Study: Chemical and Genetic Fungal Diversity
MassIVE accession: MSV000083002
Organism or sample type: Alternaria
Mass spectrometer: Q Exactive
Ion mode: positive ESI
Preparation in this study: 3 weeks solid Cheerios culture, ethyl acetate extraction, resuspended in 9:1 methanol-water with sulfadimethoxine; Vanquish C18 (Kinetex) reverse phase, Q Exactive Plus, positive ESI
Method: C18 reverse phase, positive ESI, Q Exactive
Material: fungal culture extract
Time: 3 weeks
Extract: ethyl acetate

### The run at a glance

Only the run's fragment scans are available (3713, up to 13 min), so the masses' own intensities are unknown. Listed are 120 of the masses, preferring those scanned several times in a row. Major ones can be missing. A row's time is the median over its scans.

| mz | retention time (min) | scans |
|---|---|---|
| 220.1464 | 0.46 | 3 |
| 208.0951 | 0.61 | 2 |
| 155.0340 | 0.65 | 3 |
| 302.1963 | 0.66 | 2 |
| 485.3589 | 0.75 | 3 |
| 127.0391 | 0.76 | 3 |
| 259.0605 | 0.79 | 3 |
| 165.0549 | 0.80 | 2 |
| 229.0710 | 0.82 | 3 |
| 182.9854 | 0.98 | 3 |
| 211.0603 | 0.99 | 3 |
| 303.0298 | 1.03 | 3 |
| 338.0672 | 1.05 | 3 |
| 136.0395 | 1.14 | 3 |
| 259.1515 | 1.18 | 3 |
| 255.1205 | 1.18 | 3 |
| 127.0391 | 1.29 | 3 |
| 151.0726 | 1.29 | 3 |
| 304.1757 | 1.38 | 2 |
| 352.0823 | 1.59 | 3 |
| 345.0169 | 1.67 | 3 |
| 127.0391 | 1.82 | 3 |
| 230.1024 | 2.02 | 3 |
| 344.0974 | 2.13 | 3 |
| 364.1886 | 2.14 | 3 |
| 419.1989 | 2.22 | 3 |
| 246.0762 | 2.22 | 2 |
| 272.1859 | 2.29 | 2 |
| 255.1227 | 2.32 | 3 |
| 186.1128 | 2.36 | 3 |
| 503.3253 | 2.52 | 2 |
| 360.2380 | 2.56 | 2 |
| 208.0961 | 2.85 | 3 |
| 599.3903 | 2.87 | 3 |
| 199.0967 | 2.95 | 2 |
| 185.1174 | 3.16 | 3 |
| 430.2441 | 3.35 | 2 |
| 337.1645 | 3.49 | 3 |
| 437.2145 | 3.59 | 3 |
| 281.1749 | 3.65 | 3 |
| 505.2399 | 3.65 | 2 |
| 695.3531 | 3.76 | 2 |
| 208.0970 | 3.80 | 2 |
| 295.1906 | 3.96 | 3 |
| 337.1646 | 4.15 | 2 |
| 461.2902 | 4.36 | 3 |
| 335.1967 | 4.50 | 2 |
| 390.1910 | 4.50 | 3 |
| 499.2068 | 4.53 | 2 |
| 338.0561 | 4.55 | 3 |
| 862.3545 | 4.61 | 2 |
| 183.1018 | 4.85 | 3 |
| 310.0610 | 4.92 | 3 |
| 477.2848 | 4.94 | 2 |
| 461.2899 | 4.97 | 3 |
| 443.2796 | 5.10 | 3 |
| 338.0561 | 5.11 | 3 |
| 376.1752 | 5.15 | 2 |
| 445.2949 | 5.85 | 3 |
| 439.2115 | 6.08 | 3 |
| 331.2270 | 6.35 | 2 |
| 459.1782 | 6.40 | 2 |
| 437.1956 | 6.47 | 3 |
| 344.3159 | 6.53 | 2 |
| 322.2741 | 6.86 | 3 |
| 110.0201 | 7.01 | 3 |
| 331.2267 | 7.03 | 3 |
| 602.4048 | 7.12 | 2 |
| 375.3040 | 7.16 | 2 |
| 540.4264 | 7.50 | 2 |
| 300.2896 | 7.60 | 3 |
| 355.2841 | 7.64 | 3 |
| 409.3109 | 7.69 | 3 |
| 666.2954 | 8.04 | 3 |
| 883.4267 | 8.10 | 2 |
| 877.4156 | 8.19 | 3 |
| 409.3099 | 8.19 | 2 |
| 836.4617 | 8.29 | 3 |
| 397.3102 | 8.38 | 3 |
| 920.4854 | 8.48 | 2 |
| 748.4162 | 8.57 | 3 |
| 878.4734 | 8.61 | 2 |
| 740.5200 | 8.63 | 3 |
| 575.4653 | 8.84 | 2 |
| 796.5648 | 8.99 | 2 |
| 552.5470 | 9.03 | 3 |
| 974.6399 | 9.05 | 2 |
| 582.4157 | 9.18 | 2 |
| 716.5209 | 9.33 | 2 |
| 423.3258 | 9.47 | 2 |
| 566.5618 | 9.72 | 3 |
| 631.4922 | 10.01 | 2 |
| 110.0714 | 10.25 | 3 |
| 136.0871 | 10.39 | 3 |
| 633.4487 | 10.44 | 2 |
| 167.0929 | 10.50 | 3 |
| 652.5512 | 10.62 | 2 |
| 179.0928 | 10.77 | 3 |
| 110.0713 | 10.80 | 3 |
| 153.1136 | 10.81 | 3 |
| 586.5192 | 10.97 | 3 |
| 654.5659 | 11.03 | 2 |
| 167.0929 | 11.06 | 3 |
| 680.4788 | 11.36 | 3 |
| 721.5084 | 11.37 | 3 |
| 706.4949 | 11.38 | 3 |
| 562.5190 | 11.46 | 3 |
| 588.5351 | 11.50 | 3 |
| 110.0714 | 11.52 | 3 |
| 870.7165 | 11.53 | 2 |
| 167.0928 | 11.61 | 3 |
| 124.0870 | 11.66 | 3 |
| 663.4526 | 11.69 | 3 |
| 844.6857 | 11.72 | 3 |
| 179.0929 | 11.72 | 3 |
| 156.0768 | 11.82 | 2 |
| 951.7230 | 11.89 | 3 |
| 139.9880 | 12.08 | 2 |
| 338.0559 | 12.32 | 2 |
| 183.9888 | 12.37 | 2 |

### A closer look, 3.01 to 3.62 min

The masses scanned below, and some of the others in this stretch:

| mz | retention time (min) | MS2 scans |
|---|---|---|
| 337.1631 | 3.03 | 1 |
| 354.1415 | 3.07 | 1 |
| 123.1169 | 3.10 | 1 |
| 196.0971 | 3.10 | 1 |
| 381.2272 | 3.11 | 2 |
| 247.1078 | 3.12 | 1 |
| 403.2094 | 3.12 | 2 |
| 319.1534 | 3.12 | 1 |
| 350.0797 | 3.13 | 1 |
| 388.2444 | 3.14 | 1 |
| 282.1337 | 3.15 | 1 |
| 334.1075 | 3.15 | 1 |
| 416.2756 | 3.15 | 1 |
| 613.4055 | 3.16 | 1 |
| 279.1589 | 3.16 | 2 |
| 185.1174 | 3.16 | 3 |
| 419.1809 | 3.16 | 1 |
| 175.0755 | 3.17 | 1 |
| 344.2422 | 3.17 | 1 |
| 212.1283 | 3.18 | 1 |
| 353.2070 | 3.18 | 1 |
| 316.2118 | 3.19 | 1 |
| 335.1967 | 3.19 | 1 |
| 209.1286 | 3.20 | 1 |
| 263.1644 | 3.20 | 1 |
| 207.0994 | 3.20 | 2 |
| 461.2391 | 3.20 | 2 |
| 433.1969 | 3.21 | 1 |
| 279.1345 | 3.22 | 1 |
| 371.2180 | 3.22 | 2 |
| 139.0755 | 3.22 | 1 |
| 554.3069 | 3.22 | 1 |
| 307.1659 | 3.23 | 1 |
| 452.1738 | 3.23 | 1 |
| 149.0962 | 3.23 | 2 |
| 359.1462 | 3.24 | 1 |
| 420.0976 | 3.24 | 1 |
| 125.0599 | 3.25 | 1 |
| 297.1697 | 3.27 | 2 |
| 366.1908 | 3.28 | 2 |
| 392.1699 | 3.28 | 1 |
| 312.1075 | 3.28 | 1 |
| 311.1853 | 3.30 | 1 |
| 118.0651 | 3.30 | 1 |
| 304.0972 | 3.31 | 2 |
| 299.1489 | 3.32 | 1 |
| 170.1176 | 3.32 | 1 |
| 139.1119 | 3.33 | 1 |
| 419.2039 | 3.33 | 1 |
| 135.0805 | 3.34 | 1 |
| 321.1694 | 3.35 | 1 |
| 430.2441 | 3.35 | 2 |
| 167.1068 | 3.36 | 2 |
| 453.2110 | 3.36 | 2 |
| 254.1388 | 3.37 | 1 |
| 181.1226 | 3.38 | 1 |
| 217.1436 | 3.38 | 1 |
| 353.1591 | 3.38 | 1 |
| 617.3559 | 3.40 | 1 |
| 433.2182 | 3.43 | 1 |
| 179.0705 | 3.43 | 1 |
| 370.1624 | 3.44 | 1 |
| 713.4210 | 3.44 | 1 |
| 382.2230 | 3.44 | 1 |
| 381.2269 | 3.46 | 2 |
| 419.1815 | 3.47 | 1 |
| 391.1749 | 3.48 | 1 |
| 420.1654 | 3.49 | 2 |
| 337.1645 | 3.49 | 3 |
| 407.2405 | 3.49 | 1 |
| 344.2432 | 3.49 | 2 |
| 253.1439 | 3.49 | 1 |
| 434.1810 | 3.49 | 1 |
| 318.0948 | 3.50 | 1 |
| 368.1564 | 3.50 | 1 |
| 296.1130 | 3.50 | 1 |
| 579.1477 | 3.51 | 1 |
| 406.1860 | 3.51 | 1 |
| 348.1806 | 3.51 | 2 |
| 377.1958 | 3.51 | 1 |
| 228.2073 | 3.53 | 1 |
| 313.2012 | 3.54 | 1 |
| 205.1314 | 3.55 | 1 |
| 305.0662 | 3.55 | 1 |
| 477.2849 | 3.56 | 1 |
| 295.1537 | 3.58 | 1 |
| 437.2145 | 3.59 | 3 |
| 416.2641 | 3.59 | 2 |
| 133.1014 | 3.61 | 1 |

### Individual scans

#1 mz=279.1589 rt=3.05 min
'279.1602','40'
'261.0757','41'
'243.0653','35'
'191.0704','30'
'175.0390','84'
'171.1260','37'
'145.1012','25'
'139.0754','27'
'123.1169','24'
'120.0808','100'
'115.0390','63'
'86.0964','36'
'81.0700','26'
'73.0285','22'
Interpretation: Fragments with one fitting formula: 145.1012 C11H13+, 139.0754 C8H11O2+, 123.1169 C9H15+, 120.0808 C8H10N+, 115.0390 C5H7O3+, 86.0964 C5H12N+, 81.0700 C6H9+, 73.0285 C3H5O2+. Formula candidates: C10H24N4O3P+ 0.16.

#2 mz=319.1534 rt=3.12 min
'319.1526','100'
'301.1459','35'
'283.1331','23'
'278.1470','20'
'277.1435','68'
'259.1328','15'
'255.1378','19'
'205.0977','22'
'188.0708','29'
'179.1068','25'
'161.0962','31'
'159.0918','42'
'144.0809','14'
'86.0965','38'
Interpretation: Neutral losses: 2 H2O to 283.1331, C2H2O to 277.1435, C2H4O2 to 259.1328, CH2O2 + H2O to 255.1378. Fragments with one fitting formula: 159.0918 C10H11N2+, 144.0809 C10H10N+, 86.0965 C5H12N+.

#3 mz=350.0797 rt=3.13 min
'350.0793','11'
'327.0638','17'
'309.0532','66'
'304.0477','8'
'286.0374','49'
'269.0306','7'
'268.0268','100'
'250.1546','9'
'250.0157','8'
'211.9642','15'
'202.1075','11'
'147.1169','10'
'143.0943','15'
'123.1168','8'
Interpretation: Fragments with one fitting formula: 147.1169 C11H15+, 123.1168 C9H15+.

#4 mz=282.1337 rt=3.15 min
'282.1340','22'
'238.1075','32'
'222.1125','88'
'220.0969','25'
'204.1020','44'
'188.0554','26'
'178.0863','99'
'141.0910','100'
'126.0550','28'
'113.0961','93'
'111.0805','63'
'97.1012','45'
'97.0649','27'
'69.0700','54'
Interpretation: Ion C14H20NO5+, likely [M+H]+ of C14H19NO5; structure open. Estimated probability 0.92.
Peak formulas, by exact mass: 282.1340: C14H20NO5+ (precursor); 238.1075: C12H16NO4+; 222.1125: C12H16NO3+; 220.0969: C12H14NO3+; 204.1020: C12H14NO2+; 188.0554: C7H10NO5+; 178.0863: C10H12NO2+; 141.0910: C8H13O2+; 126.0550: C6H8NO2+; 113.0961: C7H13O+; 111.0805: C7H11O+; 97.1012: C7H13+; 97.0649: C6H9O+; 69.0700: C5H9+

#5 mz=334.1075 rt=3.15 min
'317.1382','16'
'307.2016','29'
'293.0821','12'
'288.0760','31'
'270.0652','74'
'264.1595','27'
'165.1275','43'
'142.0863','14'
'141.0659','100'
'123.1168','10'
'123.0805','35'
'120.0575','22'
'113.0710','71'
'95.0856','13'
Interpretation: Reads as metal adduct ion. Estimated probability 0.53.

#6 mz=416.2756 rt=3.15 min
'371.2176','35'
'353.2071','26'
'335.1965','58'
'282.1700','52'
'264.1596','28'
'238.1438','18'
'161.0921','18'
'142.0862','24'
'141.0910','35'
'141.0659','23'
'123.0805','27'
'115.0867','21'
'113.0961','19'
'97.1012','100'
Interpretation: Neutral losses: C2H7N to 371.2176. Formula candidates: C20H38N3O6+ 0.53. Top candidate: [M+H]+ of C20H37N3O6. If C20H38N3O6+: peaks explained: 371.2176 C18H31N2O6+, 353.2071 C18H29N2O5+, 335.1965 C18H27N2O4+, 282.1700 C15H24NO4+, 238.1438 C13H20NO3+, 161.0921 C6H13N2O3+, 142.0862 C7H12NO2+, 141.0910 C8H13O2+, 141.0659 C6H9N2O2+, 123.0805 C8H11O+, 115.0867 C5H11N2O+, 113.0961 C7H13O+, 97.1012 C7H13+.

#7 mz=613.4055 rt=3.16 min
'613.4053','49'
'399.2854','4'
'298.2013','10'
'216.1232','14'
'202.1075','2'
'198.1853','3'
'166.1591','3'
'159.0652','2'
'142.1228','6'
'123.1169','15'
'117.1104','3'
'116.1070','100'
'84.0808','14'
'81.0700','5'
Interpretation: Ion C32H57N2O9+, likely [M+H]+ of C32H56N2O9; structure open. Estimated probability 0.78.
Peak formulas, by exact mass: 613.4053: C32H57N2O9+ (precursor); 399.2854: C21H39N2O5+; 298.2013: C16H28NO4+; 216.1232: C10H18NO4+; 142.1228: C8H16NO+; 123.1169: C9H15+; 116.1070: C6H14NO+; 84.0808: C5H10N+; 81.0700: C6H9+

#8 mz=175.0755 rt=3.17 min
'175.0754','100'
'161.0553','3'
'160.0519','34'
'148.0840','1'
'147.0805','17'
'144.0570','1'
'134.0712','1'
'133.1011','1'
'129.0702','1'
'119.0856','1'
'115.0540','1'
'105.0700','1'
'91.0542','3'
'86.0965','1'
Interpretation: Composition C11H11O2+; not identified further. Estimated probability 1.00.
Peak formulas, by exact mass: 175.0754: C11H11O2+ (precursor); 160.0519: C10H8O2+•; 147.0805: C10H11O+; 91.0542: C7H7+

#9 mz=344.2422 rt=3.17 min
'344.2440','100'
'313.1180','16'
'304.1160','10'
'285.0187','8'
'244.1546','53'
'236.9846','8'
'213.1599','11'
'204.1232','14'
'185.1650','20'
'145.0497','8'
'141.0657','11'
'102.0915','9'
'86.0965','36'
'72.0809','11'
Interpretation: Ion C18H34NO5+, likely [M+H]+ of C18H33NO5; structure open. This scan alone may not settle the call. Estimated probability 0.75.
Peak formulas, by exact mass: 344.2440: C18H34NO5+ (precursor); 244.1546: C12H22NO4+; 204.1232: C9H18NO4+; 145.0497: C6H9O4+; 102.0915: C5H12NO+; 86.0965: C5H12N+; 72.0809: C4H10N+

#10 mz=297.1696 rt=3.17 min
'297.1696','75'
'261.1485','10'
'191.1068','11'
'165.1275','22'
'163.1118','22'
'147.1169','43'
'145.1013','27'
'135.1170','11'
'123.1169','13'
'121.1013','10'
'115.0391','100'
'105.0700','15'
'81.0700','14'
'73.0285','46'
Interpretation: Composition C16H25O5+; not identified further. Estimated probability 0.93.
Peak formulas, by exact mass: 297.1696: C16H25O5+ (precursor); 261.1485: C16H21O3+; 191.1068: C12H15O2+; 165.1275: C11H17O+; 163.1118: C11H15O+; 147.1169: C11H15+; 145.1013: C11H13+; 135.1170: C10H15+; 123.1169: C9H15+; 115.0391: C5H7O3+; 105.0700: C8H9+; 81.0700: C6H9+; 73.0285: C3H5O2+

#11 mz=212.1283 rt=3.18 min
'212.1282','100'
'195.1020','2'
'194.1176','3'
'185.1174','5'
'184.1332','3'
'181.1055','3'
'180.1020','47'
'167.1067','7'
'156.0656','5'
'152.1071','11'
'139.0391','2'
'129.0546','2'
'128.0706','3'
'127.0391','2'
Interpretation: Composition C11H18NO3+; not identified further. Estimated probability 1.00.
Peak formulas, by exact mass: 212.1282: C11H18NO3+ (precursor); 195.1020: C11H15O3+; 194.1176: C11H16NO2+; 185.1174: C10H17O3+; 184.1332: C10H18NO2+; 180.1020: C10H14NO2+; 167.1067: C10H15O2+; 156.0656: C7H10NO3+; 152.1071: C9H14NO+; 139.0391: C7H7O3+; 129.0546: C6H9O3+; 128.0706: C6H10NO2+; 127.0391: C6H7O3+

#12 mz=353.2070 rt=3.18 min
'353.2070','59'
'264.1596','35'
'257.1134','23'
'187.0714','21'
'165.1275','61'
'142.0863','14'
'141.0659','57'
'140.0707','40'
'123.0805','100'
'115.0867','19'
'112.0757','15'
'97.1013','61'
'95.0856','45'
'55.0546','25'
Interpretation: Composition C18H29N2O5+; not identified further. Estimated probability 0.93.
Peak formulas, by exact mass: 353.2070: C18H29N2O5+ (precursor); 264.1596: C15H22NO3+; 257.1134: C11H17N2O5+; 187.0714: C7H11N2O4+; 165.1275: C11H17O+; 142.0863: C7H12NO2+; 141.0659: C6H9N2O2+; 140.0707: C7H10NO2+; 123.0805: C8H11O+; 115.0867: C5H11N2O+; 112.0757: C6H10NO+; 97.1013: C7H13+; 95.0856: C7H11+; 55.0546: C4H7+

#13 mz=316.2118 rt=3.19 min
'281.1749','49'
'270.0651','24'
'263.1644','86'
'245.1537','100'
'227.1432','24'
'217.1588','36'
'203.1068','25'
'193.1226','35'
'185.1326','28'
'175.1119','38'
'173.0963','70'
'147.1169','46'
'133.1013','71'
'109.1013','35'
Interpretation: Ion C16H30NO5+, likely [M+NH4]+ of C16H26O5; structure open. Estimated probability 0.98.
Peak formulas, by exact mass: 281.1749: C16H25O4+; 263.1644: C16H23O3+; 245.1537: C16H21O2+; 227.1432: C16H19O+; 217.1588: C15H21O+; 203.1068: C13H15O2+; 185.1326: C14H17+; 173.0963: C12H13O+; 147.1169: C11H15+; 133.1013: C10H13+; 109.1013: C8H13+

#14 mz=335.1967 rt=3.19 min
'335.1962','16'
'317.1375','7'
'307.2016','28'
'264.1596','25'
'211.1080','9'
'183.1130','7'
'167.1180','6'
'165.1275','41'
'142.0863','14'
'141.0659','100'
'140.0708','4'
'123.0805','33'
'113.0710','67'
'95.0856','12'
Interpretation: Composition C18H27N2O4+; not identified further. Estimated probability 0.93. Class: Carboxylic acids and derivatives.
Peak formulas, by exact mass: 335.1962: C18H27N2O4+ (precursor); 307.2016: C17H27N2O3+; 264.1596: C15H22NO3+; 211.1080: C10H15N2O3+; 183.1130: C9H15N2O2+; 167.1180: C9H15N2O+; 165.1275: C11H17O+; 142.0863: C7H12NO2+; 141.0659: C6H9N2O2+; 140.0708: C7H10NO2+; 123.0805: C8H11O+; 113.0710: C5H9N2O+; 95.0856: C7H11+

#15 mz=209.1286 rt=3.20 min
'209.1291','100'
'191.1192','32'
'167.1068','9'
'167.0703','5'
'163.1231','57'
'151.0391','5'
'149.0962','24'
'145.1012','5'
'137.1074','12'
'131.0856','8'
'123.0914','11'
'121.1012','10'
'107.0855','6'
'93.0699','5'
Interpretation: Composition C11H17N2O2+; not identified further. Estimated probability 0.98.
Peak formulas, by exact mass: 209.1291: C11H17N2O2+ (precursor); 167.1068: C10H15O2+; 163.1231: C10H15N2+; 149.0962: C10H13O+; 137.1074: C8H13N2+; 131.0856: C10H11+; 123.0914: C7H11N2+; 107.0855: C8H11+; 93.0699: C7H9+

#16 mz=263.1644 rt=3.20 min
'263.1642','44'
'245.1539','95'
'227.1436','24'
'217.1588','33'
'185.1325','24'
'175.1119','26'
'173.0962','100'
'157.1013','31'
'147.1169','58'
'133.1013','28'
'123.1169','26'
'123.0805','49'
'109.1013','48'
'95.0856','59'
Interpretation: Composition C16H23O3+; not identified further. Estimated probability 1.00.
Peak formulas, by exact mass: 263.1642: C16H23O3+ (precursor); 245.1539: C16H21O2+; 227.1436: C16H19O+; 217.1588: C15H21O+; 185.1325: C14H17+; 175.1119: C12H15O+; 173.0962: C12H13O+; 157.1013: C12H13+; 147.1169: C11H15+; 133.1013: C10H13+; 123.1169: C9H15+; 123.0805: C8H11O+; 109.1013: C8H13+; 95.0856: C7H11+

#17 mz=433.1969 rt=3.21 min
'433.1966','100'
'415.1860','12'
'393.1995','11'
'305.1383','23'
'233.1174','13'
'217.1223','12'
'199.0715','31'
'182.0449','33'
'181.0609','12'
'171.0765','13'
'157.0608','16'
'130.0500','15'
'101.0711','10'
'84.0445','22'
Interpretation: Ion C22H29N2O7+, likely [M+H]+ of C22H28N2O7; structure open. Estimated probability 0.78.
Peak formulas, by exact mass: 433.1966: C22H29N2O7+ (precursor); 415.1860: C22H27N2O6+; 305.1383: C17H21O5+; 233.1174: C14H17O3+; 217.1223: C14H17O2+; 199.0715: C8H11N2O4+; 182.0449: C8H8NO4+; 181.0609: C8H9N2O3+; 171.0765: C7H11N2O3+; 157.0608: C6H9N2O3+; 130.0500: C5H8NO3+; 101.0711: C4H9N2O+; 84.0445: C4H6NO+

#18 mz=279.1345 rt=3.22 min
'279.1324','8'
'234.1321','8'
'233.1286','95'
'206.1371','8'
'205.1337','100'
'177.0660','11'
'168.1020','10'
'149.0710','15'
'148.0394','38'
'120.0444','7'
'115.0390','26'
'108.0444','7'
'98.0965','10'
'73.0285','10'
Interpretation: Tentative composition C14H19N2O4+. Estimated probability 0.69.
Peak formulas, by exact mass: 279.1324: C14H19N2O4+ (precursor); 233.1286: C13H17N2O2+; 205.1337: C12H17N2O+; 177.0660: C9H9N2O2+; 168.1020: C9H14NO2+; 149.0710: C8H9N2O+; 148.0394: C8H6NO2+; 120.0444: C7H6NO+; 115.0390: C5H7O3+; 108.0444: C6H6NO+; 98.0965: C6H12N+; 73.0285: C3H5O2+

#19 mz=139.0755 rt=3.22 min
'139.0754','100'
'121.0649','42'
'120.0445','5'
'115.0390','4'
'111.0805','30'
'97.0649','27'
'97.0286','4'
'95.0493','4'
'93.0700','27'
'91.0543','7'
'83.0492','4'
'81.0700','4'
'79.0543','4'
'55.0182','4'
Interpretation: Composition C8H11O2+; not identified further. Estimated probability 1.00.
Peak formulas, by exact mass: 139.0754: C8H11O2+ (precursor); 121.0649: C8H9O+; 111.0805: C7H11O+; 97.0649: C6H9O+; 97.0286: C5H5O2+; 95.0493: C6H7O+; 93.0700: C7H9+; 91.0543: C7H7+; 83.0492: C5H7O+; 81.0700: C6H9+; 79.0543: C6H7+; 55.0182: C3H3O+

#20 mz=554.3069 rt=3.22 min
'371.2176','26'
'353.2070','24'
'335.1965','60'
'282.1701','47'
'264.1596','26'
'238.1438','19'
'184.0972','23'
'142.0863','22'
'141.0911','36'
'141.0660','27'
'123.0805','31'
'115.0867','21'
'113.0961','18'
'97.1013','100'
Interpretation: Fragments with one fitting formula: 142.0863 C7H12NO2+, 141.0911 C8H13O2+, 141.0660 C6H9N2O2+, 123.0805 C8H11O+, 115.0867 C5H11N2O+, 113.0961 C7H13O+, 97.1013 C7H13+. Formula candidates: C27H44N3O9+ 0.17.

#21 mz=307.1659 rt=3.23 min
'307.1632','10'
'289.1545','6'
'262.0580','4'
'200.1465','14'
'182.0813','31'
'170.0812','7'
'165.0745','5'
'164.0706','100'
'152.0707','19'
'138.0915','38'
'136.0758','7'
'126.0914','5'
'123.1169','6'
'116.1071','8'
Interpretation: Composition C16H23N2O4+; not identified further. Estimated probability 0.99.
Peak formulas, by exact mass: 307.1632: C16H23N2O4+ (precursor); 289.1545: C16H21N2O3+; 182.0813: C9H12NO3+; 170.0812: C8H12NO3+; 164.0706: C9H10NO2+; 152.0707: C8H10NO2+; 138.0915: C8H12NO+; 136.0758: C8H10NO+; 126.0914: C7H12NO+; 123.1169: C9H15+; 116.1071: C6H14NO+

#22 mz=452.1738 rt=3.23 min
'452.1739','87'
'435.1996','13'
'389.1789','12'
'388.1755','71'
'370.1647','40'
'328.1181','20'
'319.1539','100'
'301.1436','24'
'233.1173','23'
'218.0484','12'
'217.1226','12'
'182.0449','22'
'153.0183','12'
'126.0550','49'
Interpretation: Formula candidates: C22H30NO7S+ 0.66. If C22H30NO7S+: fragment formulas: 388.1755 C21H26NO6+, 370.1647 C21H24NO5+, 328.1181 C18H18NO5+, 319.1539 C18H23O5+, 301.1436 C18H21O4+, 233.1173 C14H17O3+, 218.0484 C8H12NO4S+, 217.1226 C14H17O2+, 182.0449 C8H8NO4+, 153.0183 C7H5O4+.

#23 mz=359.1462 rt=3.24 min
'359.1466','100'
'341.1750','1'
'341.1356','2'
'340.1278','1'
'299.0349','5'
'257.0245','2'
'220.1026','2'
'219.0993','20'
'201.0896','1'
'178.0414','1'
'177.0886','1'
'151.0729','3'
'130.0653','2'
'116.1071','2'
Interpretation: Ion C18H24NaO6+, likely [M+Na]+ of C18H24O6; structure open. Estimated probability 0.84.
Peak formulas, by exact mass: 359.1466: C18H24NaO6+ (precursor); 341.1356: C18H22NaO5+; 219.0993: C11H16NaO3+; 201.0896: C11H14NaO2+; 177.0886: C9H14NaO2+; 151.0729: C7H12NaO2+

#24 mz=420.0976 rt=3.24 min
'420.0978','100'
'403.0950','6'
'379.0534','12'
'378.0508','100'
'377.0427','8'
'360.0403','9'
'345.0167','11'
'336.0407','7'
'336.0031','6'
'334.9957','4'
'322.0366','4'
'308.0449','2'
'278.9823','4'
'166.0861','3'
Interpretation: Likely iron adduct ion: FeC18H24N2O6+. Estimated probability 0.83.

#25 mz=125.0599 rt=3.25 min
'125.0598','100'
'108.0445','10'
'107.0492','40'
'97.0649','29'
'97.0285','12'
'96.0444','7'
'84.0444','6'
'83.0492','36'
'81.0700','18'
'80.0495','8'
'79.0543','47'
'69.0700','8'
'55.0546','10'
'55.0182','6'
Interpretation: Ion C7H9O2+, likely [M+H]+ of C7H8O2; structure open. Estimated probability 0.86.
Peak formulas, by exact mass: 125.0598: C7H9O2+ (precursor); 107.0492: C7H7O+; 97.0649: C6H9O+; 97.0285: C5H5O2+; 83.0492: C5H7O+; 81.0700: C6H9+; 79.0543: C6H7+; 69.0700: C5H9+; 55.0546: C4H7+; 55.0182: C3H3O+

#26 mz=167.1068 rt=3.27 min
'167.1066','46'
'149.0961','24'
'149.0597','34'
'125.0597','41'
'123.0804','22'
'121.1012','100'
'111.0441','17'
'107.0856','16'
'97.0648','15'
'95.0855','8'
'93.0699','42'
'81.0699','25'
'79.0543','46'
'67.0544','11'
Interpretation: Composition C10H15O2+; not identified further. Estimated probability 1.00.
Peak formulas, by exact mass: 167.1066: C10H15O2+ (precursor); 149.0961: C10H13O+; 125.0597: C7H9O2+; 123.0804: C8H11O+; 111.0441: C6H7O2+; 107.0856: C8H11+; 97.0648: C6H9O+; 95.0855: C7H11+; 93.0699: C7H9+; 81.0699: C6H9+; 79.0543: C6H7+; 67.0544: C5H7+

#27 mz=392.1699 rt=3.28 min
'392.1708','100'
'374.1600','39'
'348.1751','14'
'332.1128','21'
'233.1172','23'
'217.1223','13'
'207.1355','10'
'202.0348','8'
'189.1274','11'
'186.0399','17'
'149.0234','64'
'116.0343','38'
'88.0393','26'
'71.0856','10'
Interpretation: Ion C20H26NO7+, likely [M+H]+ of C20H25NO7; structure open. Estimated probability 0.93.
Peak formulas, by exact mass: 392.1708: C20H26NO7+ (precursor); 374.1600: C20H24NO6+; 332.1128: C17H18NO6+; 233.1172: C14H17O3+; 217.1223: C14H17O2+; 202.0348: C7H8NO6+; 189.1274: C13H17O+; 186.0399: C7H8NO5+; 149.0234: C8H5O3+; 116.0343: C4H6NO3+; 88.0393: C3H6NO2+; 71.0856: C5H11+

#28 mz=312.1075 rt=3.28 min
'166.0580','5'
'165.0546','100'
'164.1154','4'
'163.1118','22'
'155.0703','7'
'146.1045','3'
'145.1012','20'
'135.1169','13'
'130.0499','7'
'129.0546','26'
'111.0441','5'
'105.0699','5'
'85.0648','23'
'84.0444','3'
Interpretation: Composition C14H18NO7+; not identified further. Estimated probability 0.99.
Peak formulas, by exact mass: 165.0546: C9H9O3+; 163.1118: C11H15O+; 155.0703: C8H11O3+; 145.1012: C11H13+; 135.1169: C10H15+; 130.0499: C5H8NO3+; 129.0546: C6H9O3+; 111.0441: C6H7O2+; 105.0699: C8H9+; 85.0648: C5H9O+

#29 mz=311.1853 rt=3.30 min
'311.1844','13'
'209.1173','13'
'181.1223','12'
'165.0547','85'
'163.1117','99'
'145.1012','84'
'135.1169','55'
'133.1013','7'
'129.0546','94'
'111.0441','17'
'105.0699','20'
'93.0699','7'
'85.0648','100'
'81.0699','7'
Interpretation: Tentative composition C17H27O5+. Estimated probability 0.81.
Peak formulas, by exact mass: 311.1844: C17H27O5+ (precursor); 209.1173: C12H17O3+; 181.1223: C11H17O2+; 165.0547: C9H9O3+; 163.1117: C11H15O+; 145.1012: C11H13+; 135.1169: C10H15+; 133.1013: C10H13+; 129.0546: C6H9O3+; 111.0441: C6H7O2+; 105.0699: C8H9+; 93.0699: C7H9+; 85.0648: C5H9O+; 81.0699: C6H9+

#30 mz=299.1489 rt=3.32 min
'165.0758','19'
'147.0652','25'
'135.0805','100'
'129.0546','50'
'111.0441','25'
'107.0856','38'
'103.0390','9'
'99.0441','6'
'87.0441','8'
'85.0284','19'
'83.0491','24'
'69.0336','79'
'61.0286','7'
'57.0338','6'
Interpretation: Ion C15H23O6+, likely [M+H]+ of C15H22O6; structure open. Estimated probability 0.98.
Possible structures for C15H22O6 [M+H]+ (probability): 14% Cc1ccc(C2OCC(O)C(C(O)C(O)CO)O2)cc1C; 11% Cc1ccc(C2OC(CO)C(O)C(C(O)CO)O2)cc1C; 5% Cc1ccc(C2OCC(O)C(C(O)C(O)CO)O2)c(C)c1; 70% something else
Peak formulas, by exact mass: 165.0758: C6H13O5+; 147.0652: C6H11O4+; 135.0805: C9H11O+; 129.0546: C6H9O3+; 111.0441: C6H7O2+; 107.0856: C8H11+; 103.0390: C4H7O3+; 99.0441: C5H7O2+; 87.0441: C4H7O2+; 85.0284: C4H5O2+; 83.0491: C5H7O+; 69.0336: C4H5O+; 61.0286: C2H5O2+; 57.0338: C3H5O+

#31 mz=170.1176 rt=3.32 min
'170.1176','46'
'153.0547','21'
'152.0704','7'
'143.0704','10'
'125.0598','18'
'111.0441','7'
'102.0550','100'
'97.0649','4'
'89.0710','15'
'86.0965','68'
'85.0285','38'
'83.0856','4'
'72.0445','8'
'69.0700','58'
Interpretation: Composition C9H16NO2+; not identified further. Estimated probability 0.99.
Peak formulas, by exact mass: 170.1176: C9H16NO2+ (precursor); 125.0598: C7H9O2+; 111.0441: C6H7O2+; 102.0550: C4H8NO2+; 97.0649: C6H9O+; 86.0965: C5H12N+; 85.0285: C4H5O2+; 83.0856: C6H11+; 72.0445: C3H6NO+; 69.0700: C5H9+

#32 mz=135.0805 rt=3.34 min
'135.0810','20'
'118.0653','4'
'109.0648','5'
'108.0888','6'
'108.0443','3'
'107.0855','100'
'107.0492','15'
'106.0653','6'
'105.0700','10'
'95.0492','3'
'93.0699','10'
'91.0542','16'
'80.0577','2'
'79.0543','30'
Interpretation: Composition C9H11O+; not identified further. Estimated probability 1.00.
Peak formulas, by exact mass: 135.0810: C9H11O+ (precursor); 109.0648: C7H9O+; 107.0855: C8H11+; 107.0492: C7H7O+; 105.0700: C8H9+; 93.0699: C7H9+; 91.0542: C7H7+; 79.0543: C6H7+

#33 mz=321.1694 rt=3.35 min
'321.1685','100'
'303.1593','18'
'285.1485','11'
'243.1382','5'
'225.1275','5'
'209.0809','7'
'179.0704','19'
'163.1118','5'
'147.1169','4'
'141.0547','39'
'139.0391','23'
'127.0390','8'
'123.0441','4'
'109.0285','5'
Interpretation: Ion C18H25O5+, likely [M+H]+ of C18H24O5; structure open. Estimated probability 0.96.
Possible structures for C18H24O5 [M+H]+ (probability): 6% COc1cc(C2C(C)C=CC3C(O)CCCC32)oc(=O)c1CO (in silico); 4% Tricycloalternarene L, CC(CCC(=O)O)C1=CCC2(C)OC3=C(CC12)C(=O)CCC3O; 90% something else
Peak formulas, by exact mass: 321.1685: C18H25O5+ (precursor); 303.1593: C18H23O4+; 285.1485: C18H21O3+; 243.1382: C16H19O2+; 225.1275: C16H17O+; 209.0809: C11H13O4+; 179.0704: C10H11O3+; 163.1118: C11H15O+; 147.1169: C11H15+; 141.0547: C7H9O3+; 139.0391: C7H7O3+; 127.0390: C6H7O3+; 123.0441: C7H7O2+; 109.0285: C6H5O2+

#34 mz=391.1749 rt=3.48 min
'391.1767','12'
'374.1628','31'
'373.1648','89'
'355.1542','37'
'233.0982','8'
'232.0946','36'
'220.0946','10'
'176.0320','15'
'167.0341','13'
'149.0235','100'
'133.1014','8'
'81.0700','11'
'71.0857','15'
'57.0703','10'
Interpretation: Ion C21H27O7+, likely [M+H]+ of C21H26O7; structure open. Estimated probability 0.91.
Peak formulas, by exact mass: 391.1767: C21H27O7+ (precursor); 373.1648: C21H25O6+; 355.1542: C21H23O5+; 167.0341: C8H7O4+; 149.0235: C8H5O3+; 133.1014: C10H13+; 81.0700: C6H9+; 71.0857: C5H11+; 57.0703: C4H9+

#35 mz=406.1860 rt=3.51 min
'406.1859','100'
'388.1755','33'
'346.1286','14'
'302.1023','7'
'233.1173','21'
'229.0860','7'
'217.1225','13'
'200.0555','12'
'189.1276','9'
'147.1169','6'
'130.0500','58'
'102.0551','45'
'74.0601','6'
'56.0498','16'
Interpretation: Ion C21H28NO7+, likely [M+H]+ of C21H27NO7; structure open. Estimated probability 0.96.
Peak formulas, by exact mass: 406.1859: C21H28NO7+ (precursor); 388.1755: C21H26NO6+; 346.1286: C18H20NO6+; 302.1023: C16H16NO5+; 233.1173: C14H17O3+; 229.0860: C14H13O3+; 217.1225: C14H17O2+; 200.0555: C8H10NO5+; 189.1276: C13H17O+; 147.1169: C11H15+; 130.0500: C5H8NO3+; 102.0551: C4H8NO2+; 74.0601: C3H8NO+; 56.0498: C3H6N+

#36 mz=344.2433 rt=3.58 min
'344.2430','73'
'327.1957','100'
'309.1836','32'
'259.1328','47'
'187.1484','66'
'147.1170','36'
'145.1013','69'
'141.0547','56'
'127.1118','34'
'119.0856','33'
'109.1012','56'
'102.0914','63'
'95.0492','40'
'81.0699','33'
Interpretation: Ion C18H34NO5+, likely [M+H]+ of C18H33NO5; structure open. Estimated probability 0.89. Class: Fatty Acyls. This scan alone may not settle the call.
Peak formulas, by exact mass: 344.2430: C18H34NO5+ (precursor); 187.1484: C14H19+; 147.1170: C11H15+; 145.1013: C11H13+; 141.0547: C7H9O3+; 127.1118: C8H15O+; 119.0856: C9H11+; 109.1012: C8H13+; 102.0914: C5H12NO+; 95.0492: C6H7O+; 81.0699: C6H9+

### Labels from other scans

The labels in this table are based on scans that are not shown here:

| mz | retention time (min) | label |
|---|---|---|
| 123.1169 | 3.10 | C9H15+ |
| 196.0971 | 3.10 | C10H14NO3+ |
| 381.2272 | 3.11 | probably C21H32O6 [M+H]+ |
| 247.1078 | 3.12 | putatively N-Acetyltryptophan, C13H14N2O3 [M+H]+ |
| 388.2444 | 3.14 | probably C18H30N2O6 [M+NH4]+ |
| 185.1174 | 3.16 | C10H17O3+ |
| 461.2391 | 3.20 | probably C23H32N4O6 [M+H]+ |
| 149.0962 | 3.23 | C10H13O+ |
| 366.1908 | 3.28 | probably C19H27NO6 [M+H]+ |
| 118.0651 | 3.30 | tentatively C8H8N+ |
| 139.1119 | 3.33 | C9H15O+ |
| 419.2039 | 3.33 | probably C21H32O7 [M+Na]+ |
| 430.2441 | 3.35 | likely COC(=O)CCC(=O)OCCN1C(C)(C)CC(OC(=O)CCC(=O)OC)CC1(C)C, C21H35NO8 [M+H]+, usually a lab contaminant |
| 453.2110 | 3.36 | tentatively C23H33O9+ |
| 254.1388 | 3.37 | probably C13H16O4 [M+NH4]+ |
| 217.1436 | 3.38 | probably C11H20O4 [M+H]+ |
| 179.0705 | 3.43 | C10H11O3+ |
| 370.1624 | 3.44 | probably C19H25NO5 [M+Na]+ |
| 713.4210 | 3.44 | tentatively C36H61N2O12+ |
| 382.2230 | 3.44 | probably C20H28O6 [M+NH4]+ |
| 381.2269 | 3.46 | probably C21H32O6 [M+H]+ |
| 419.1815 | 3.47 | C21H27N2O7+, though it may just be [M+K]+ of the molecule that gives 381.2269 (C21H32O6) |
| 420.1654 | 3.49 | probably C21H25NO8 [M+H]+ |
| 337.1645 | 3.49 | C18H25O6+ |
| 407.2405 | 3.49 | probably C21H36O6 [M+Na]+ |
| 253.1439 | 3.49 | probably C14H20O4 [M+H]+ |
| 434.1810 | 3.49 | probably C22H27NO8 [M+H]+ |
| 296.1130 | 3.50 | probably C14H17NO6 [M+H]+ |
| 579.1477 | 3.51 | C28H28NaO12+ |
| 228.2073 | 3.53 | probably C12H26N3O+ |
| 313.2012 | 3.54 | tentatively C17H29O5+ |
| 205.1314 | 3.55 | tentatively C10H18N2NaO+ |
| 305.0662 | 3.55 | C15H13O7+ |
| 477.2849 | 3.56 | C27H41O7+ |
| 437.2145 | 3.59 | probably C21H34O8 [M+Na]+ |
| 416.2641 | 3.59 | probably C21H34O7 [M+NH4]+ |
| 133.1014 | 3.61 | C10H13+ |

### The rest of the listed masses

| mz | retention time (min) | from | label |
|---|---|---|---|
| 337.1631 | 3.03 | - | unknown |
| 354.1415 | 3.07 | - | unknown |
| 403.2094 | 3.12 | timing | probably [M+Na]+ of the molecule that gives 381.2272 (C21H32O6) |
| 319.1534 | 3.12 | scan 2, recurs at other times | unknown (perhaps background, or a peak's tail) |
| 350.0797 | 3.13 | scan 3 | unknown |
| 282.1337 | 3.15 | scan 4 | probably C14H19NO5 [M+H]+ |
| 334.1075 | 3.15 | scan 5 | probably a metal adduct ion |
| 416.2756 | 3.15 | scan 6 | unknown |
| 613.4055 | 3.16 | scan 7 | probably C32H56N2O9 [M+H]+ |
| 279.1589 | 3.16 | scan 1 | unknown |
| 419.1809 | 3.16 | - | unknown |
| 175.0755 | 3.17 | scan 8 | C11H11O2+ |
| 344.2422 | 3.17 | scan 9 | probably C18H33NO5 [M+H]+ |
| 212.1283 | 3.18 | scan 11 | C11H18NO3+ |
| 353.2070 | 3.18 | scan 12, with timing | probably [M+H-H2O]+ of the molecule that gives 388.2444 (C18H30N2O6) |
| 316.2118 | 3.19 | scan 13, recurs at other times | probably C16H26O5 [M+NH4]+ (perhaps background, or a peak's tail) |
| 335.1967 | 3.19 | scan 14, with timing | probably [M+H-2H2O]+ of the molecule that gives 388.2444 (C18H30N2O6) |
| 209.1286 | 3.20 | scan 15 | C11H17N2O2+ |
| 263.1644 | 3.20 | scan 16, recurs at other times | C16H23O3+ (perhaps background, or a peak's tail) |
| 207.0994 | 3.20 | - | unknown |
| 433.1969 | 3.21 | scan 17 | probably C22H28N2O7 [M+H]+ |
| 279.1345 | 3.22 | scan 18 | tentatively C14H19N2O4+ |
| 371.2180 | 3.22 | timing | probably [M+H]+ of the molecule that gives 388.2444 (C18H30N2O6) |
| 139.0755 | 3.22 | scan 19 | C8H11O2+ |
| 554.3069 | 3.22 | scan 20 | unknown |
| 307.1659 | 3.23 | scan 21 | C16H23N2O4+ |
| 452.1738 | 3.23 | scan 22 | unknown |
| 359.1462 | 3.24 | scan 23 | probably C18H24O6 [M+Na]+ |
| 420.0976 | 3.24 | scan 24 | probably an iron adduct ion |
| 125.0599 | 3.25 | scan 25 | probably C7H8O2 [M+H]+ |
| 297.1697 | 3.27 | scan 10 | C16H25O5+ |
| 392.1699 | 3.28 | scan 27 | probably C20H25NO7 [M+H]+ |
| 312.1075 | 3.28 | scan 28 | C14H18NO7+ |
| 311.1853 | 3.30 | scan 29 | tentatively C17H27O5+ |
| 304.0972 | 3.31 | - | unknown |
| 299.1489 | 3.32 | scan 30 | probably C15H22O6 [M+H]+ |
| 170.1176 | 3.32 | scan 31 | C9H16NO2+ |
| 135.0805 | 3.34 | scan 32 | C9H11O+ |
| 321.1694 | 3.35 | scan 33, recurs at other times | probably C18H24O5 [M+H]+ (perhaps background, or a peak's tail) |
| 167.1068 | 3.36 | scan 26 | C10H15O2+ |
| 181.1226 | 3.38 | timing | probably [M+H-2H2O]+ of the molecule that gives 217.1436 (C11H20O4) |
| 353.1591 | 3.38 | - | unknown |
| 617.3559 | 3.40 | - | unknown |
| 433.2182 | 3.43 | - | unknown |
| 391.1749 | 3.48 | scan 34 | probably C21H26O7 [M+H]+ |
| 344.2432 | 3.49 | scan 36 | probably C18H33NO5 [M+H]+ |
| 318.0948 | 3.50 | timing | probably [M+Na]+ of the molecule that gives 296.1130 (C14H17NO6) |
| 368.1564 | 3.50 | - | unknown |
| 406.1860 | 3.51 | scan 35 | probably C21H27NO7 [M+H]+ |
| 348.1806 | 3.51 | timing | probably [M+H]+ of the molecule that gives 370.1624 (C19H25NO5) |
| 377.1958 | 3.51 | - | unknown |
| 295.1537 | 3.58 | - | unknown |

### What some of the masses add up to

- At 3.11 min, 2 masses probably come from one molecule, C21H32O6: 381.2272 [M+H]+ and 403.2094 [M+Na]+.
- At 3.14 min, 4 masses probably come from one molecule, C18H30N2O6: 388.2444 [M+NH4]+, 371.2180 [M+H]+, 353.2070 [M+H-H2O]+ and 335.1967 [M+H-2H2O]+.
- At 3.38 min, 2 masses probably come from one molecule, C11H20O4: 217.1436 [M+H]+ and 181.1226 [M+H-2H2O]+.
- At 3.44 min, 2 masses probably come from one molecule, C19H25NO5: 370.1624 [M+Na]+ and 348.1806 [M+H]+.
- At 3.50 min, 2 masses probably come from one molecule, C14H17NO6: 296.1130 [M+H]+ and 318.0948 [M+Na]+.